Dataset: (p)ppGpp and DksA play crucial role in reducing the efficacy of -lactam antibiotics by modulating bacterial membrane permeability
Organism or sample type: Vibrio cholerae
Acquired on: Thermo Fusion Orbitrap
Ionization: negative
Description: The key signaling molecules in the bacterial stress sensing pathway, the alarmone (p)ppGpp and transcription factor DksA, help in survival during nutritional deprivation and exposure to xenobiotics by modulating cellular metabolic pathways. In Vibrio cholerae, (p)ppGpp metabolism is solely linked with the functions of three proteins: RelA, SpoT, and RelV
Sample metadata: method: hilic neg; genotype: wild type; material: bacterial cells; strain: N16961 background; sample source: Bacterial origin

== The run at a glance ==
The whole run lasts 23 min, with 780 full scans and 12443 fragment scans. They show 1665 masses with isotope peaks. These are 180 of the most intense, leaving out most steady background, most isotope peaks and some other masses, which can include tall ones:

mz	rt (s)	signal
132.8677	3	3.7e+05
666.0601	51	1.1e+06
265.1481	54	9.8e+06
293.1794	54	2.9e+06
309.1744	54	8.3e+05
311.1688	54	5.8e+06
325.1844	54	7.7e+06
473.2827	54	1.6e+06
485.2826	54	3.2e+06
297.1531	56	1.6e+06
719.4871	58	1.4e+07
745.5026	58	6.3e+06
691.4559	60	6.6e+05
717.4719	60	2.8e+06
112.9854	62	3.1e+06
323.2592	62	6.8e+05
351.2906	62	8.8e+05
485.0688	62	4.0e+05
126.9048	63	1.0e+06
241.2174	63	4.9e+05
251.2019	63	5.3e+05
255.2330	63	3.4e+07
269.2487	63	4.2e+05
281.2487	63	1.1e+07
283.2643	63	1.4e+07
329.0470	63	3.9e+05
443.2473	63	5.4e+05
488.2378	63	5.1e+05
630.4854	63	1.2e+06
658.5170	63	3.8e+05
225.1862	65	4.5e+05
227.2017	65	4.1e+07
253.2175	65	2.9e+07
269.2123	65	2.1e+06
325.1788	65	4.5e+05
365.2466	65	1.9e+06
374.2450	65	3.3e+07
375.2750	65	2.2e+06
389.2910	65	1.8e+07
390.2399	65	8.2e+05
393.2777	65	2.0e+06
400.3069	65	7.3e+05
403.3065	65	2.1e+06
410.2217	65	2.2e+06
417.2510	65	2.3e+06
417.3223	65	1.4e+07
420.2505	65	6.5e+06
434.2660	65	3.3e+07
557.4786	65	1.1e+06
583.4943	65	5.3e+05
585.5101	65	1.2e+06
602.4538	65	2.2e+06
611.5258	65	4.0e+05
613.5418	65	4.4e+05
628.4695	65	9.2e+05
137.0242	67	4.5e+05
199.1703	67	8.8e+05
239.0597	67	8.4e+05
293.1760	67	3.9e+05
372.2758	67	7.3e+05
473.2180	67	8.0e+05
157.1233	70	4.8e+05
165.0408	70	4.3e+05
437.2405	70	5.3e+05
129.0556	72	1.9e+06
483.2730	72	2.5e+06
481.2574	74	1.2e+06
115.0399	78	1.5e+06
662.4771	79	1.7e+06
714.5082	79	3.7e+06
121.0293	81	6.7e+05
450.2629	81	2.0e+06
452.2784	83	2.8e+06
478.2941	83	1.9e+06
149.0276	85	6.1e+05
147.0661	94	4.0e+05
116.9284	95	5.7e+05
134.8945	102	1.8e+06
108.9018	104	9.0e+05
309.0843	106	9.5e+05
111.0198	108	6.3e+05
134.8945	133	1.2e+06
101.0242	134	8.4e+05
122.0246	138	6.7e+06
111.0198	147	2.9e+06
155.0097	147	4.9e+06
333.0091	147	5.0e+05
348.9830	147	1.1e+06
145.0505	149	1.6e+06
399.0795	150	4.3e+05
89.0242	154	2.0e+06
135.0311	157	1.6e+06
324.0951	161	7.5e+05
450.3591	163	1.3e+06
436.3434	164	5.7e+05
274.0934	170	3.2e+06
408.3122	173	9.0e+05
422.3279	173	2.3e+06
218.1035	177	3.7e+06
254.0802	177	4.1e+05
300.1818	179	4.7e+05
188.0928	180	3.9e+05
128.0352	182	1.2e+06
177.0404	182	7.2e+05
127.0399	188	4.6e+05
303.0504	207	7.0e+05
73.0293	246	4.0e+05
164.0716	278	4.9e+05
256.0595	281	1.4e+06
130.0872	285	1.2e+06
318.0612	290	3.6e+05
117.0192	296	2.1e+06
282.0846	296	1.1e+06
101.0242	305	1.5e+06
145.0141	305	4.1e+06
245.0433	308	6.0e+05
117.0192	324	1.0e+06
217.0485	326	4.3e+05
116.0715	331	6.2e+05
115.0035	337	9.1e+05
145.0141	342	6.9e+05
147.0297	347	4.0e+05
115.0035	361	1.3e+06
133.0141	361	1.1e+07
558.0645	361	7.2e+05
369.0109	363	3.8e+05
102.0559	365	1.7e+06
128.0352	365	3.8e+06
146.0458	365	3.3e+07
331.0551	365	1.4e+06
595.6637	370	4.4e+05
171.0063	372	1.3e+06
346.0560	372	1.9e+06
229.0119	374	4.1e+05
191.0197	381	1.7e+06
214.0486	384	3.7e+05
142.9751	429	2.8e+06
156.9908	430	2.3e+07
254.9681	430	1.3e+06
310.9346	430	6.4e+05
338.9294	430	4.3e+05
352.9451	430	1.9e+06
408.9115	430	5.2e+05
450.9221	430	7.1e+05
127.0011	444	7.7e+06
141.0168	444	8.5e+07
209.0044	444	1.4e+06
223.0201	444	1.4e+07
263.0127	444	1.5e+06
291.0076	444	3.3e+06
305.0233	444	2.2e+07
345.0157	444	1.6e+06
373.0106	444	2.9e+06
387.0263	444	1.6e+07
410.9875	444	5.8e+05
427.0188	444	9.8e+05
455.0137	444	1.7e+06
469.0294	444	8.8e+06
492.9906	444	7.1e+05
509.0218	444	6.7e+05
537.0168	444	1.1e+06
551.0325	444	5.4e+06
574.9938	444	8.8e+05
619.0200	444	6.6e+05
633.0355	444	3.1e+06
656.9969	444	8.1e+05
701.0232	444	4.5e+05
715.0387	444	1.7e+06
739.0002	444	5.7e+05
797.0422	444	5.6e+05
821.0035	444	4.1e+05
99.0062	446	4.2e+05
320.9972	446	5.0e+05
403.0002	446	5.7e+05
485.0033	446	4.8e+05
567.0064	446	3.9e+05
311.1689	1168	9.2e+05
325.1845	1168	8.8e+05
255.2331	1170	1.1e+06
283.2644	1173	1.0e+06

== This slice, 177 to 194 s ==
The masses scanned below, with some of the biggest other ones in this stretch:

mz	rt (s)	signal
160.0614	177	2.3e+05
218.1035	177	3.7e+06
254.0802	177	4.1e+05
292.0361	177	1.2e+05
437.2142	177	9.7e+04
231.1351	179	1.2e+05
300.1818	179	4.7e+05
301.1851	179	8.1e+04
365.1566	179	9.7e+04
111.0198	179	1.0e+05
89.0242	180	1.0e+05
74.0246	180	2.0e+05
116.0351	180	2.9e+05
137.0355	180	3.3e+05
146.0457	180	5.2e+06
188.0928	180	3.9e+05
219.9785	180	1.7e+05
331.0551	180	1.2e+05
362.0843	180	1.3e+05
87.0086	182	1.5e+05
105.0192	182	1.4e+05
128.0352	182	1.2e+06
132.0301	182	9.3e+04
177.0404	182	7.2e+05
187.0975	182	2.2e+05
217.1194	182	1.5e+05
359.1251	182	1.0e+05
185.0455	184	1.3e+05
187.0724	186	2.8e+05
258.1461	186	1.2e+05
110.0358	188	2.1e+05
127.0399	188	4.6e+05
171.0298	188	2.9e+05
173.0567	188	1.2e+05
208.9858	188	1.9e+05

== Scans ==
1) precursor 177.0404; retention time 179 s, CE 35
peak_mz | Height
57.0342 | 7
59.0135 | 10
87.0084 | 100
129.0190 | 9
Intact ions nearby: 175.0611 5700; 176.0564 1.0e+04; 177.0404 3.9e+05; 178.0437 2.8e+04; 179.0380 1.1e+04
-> [M-H]-, C6H10O6, O=C(O)C(=O)CC(O)C(O)CO, 2-keto-3-deoxy-d-gluconic acid [level 2].
Peak formulas, by exact mass:
m/z 57.0342 C3H5O-
m/z 59.0135 C2H3O2- acetate or sugar cross-ring ion
m/z 87.0084 C3H3O3-
m/z 129.0190 C5H5O4-

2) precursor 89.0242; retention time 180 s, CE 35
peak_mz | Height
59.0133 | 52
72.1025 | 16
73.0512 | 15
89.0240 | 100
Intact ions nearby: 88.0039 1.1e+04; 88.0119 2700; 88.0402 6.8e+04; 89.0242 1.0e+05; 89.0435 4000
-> Likely formula C3H6O3 ([M-H]-, ion C3H5O3-). A better scan would help confirm this. Estimated probability 0.88.
Structure candidates for C3H6O3 [M-H]-, most likely first:
3-hydroxypropionic acid, O=C(O)CCO (23%)
2-methyloxirane-2,3-diol, CC1(O)OC1O (10%)
Methoxyacetic acid, COCC(=O)O (9%)
not listed (58%)
Peak formulas, by exact mass:
m/z 59.0133 C2H3O2-
m/z 89.0240 C3H5O3- precursor

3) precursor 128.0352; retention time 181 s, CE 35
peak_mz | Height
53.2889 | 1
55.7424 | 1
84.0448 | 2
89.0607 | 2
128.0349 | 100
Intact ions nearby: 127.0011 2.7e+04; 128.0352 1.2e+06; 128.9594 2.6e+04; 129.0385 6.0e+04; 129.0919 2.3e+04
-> The ion is C5H6NO3-. A better scan would help confirm this.

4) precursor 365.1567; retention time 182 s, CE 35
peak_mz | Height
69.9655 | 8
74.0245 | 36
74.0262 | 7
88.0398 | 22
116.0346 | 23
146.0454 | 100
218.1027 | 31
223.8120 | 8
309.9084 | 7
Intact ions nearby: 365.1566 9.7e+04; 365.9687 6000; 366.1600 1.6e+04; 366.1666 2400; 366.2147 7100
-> Best ion formula, uncertain: C14H25N2O9-. Estimated probability 0.57.
Peak formulas, by exact mass:
m/z 74.0245 C2H4NO2-
m/z 88.0398 C3H6NO2-
m/z 116.0346 C4H6NO3-
m/z 146.0454 C5H8NO4-
m/z 218.1027 C9H16NO5-

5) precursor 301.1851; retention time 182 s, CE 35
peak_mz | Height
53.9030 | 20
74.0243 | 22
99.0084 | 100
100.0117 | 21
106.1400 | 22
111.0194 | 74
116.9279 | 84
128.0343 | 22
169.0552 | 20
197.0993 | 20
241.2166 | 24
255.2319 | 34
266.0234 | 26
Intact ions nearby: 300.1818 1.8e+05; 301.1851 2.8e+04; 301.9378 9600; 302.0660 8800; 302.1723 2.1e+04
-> Best ion formula, uncertain: C15H26NO5-. What was isolated is the M+1 isotope of that ion.

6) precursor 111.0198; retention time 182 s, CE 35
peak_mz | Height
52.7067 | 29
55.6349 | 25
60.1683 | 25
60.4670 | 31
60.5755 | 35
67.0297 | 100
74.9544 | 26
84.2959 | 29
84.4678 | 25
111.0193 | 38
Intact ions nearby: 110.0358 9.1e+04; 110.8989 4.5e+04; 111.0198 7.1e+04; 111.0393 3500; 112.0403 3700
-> The ion is C4H3N2O2-. A better scan would help confirm this. Some main peaks are unassigned, so the spectrum may be mixed.

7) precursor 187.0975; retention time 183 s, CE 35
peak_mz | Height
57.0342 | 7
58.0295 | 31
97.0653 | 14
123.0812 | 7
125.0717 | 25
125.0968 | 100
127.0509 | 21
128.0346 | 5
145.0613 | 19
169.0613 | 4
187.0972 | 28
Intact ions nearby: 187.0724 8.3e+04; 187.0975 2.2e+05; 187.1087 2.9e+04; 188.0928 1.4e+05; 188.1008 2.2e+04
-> [M-H]- of C9H16O4; best candidate, uncertain: Azelaic acid, O=C(O)CCCCCCCC(=O)O. Estimated probability 0.58.
Structure candidates for C9H16O4 [M-H]-, most likely first:
Azelaic acid, O=C(O)CCCCCCCC(=O)O (58%)
3-ethylheptanedioic acid, CCC(CCCC(=O)O)CC(=O)O (11%)
not listed (31%)
Peak formulas, by exact mass:
m/z 57.0342 C3H5O-
m/z 97.0653 C6H9O-
m/z 123.0812 C8H11O-
m/z 125.0968 C8H13O-
m/z 187.0972 C9H15O4- precursor

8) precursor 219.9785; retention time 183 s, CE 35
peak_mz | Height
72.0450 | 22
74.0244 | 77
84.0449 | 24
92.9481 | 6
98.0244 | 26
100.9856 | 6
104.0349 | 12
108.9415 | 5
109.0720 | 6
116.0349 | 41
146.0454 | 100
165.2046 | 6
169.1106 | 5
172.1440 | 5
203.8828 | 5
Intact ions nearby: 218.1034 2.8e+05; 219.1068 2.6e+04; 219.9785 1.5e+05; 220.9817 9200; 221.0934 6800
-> Unknown.

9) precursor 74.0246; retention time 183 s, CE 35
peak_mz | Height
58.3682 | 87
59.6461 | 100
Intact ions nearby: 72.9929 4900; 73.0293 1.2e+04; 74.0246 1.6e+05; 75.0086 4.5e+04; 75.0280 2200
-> Best ion formula, uncertain: C2H4NO2-. May be an in-source fragment. Some main peaks are unassigned, so the spectrum may be mixed.

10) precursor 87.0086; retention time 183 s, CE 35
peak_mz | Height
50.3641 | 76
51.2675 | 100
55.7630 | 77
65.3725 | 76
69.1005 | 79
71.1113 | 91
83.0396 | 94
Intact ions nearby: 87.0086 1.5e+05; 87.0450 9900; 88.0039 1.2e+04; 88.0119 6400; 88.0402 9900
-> Appears at about the same time as scan 1, which has this ion among its fragments, so it may be a piece formed before the scan. From this scan alone: Best ion formula, uncertain: C3H3O3-. Another ion of the same compound would help confirm this. Some main peaks are unassigned, so the spectrum may be mixed.

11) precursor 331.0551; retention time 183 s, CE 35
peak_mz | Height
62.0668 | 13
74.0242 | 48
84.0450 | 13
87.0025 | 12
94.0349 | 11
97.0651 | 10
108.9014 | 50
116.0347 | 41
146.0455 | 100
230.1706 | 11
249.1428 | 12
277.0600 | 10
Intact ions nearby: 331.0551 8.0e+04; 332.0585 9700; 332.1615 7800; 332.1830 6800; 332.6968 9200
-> No confident match or formula.

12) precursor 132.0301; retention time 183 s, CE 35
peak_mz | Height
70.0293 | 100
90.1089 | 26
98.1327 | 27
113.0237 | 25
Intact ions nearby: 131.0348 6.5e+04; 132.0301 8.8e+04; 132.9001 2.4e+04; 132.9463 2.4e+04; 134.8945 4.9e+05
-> Best ion formula, uncertain: C4H6NO4-. Estimated probability 0.85.
Peak formulas, by exact mass:
m/z 70.0293 C3H4NO-

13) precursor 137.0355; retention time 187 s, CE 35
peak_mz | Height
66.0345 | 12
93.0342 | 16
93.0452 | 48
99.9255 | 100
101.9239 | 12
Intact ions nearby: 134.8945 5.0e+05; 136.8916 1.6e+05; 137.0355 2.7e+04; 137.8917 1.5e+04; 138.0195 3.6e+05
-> The ion is C6H5N2O2-. A better scan would help confirm this. The spectrum may be mixed.

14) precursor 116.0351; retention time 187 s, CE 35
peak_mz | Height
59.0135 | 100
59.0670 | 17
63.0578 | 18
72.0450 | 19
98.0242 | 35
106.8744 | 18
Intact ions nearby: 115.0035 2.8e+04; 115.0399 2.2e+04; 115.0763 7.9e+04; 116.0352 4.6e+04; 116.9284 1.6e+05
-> Best ion formula, uncertain: C4H6NO3-. Estimated probability 0.67.
Peak formulas, by exact mass:
m/z 59.0135 C2H3O2-
m/z 72.0450 C3H6NO-
m/z 98.0242 C4H4NO2-

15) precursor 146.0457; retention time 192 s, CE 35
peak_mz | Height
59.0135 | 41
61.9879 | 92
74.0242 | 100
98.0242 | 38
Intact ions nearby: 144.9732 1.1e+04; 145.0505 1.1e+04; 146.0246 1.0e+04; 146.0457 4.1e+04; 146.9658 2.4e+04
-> The ion is C5H8NO4-. Estimated probability 1.00. Likely class: Carboxylic acids and derivatives.
Peak formulas, by exact mass:
m/z 59.0135 C2H3O2-
m/z 74.0242 C2H4NO2-
m/z 98.0242 C4H4NO2-

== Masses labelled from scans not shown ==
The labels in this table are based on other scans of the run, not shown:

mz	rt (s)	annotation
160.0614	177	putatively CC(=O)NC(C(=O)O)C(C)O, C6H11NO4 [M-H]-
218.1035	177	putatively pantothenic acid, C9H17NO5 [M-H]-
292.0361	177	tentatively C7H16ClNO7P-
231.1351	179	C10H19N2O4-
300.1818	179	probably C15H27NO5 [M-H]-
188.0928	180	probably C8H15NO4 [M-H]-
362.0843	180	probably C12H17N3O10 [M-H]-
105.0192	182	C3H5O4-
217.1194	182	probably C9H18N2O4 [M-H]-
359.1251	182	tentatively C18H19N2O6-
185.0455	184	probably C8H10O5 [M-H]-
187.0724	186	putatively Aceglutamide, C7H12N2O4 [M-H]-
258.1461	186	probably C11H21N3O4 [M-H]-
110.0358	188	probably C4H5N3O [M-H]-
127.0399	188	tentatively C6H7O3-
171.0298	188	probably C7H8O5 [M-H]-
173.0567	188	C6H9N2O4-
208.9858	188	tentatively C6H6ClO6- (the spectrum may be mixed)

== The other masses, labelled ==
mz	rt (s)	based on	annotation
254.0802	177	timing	probably [M+Cl]- of the molecule that gives 218.1035 (putatively pantothenic acid)
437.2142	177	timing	probably [2M-H]- of the molecule that gives 218.1035 (putatively pantothenic acid)
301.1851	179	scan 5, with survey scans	probably an isotope peak of 300.1818
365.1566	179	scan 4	tentatively C14H25N2O9-
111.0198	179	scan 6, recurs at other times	probably C4H3N2O2- (the spectrum may be mixed) (perhaps background, or a peak's tail)
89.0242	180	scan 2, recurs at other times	probably C3H6O3 [M-H]- (perhaps background, or a peak's tail)
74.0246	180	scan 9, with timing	C2H4NO2-, probably an in-source fragment of the molecule that gives 146.0457 (C5H8NO4-)
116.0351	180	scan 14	tentatively C4H6NO3-
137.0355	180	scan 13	probably C6H5N2O2- (the spectrum may be mixed)
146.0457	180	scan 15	C5H8NO4-
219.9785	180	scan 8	unassigned
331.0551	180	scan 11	unassigned
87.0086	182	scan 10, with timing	C3H3O3-, probably an in-source fragment of the molecule that gives 177.0404 (putatively 2-keto-3-deoxy-d-gluconic acid)
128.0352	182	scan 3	probably C5H6NO3-
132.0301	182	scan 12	tentatively C4H6NO4-
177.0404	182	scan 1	putatively 2-keto-3-deoxy-d-gluconic acid, C6H10O6 [M-H]-
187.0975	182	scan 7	tentatively Azelaic acid, C9H16O4 [M-H]-

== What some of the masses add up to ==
- At 177 s, 3 masses probably come from one molecule, putatively pantothenic acid (C9H17NO5): 218.1035 [M-H]-, 254.0802 [M+Cl]- and 437.2142 [2M-H]-.
- At 182 s, 2 masses probably come from one molecule, putatively 2-keto-3-deoxy-d-gluconic acid (C6H10O6): 177.0404 [M-H]- and 87.0086 fragment.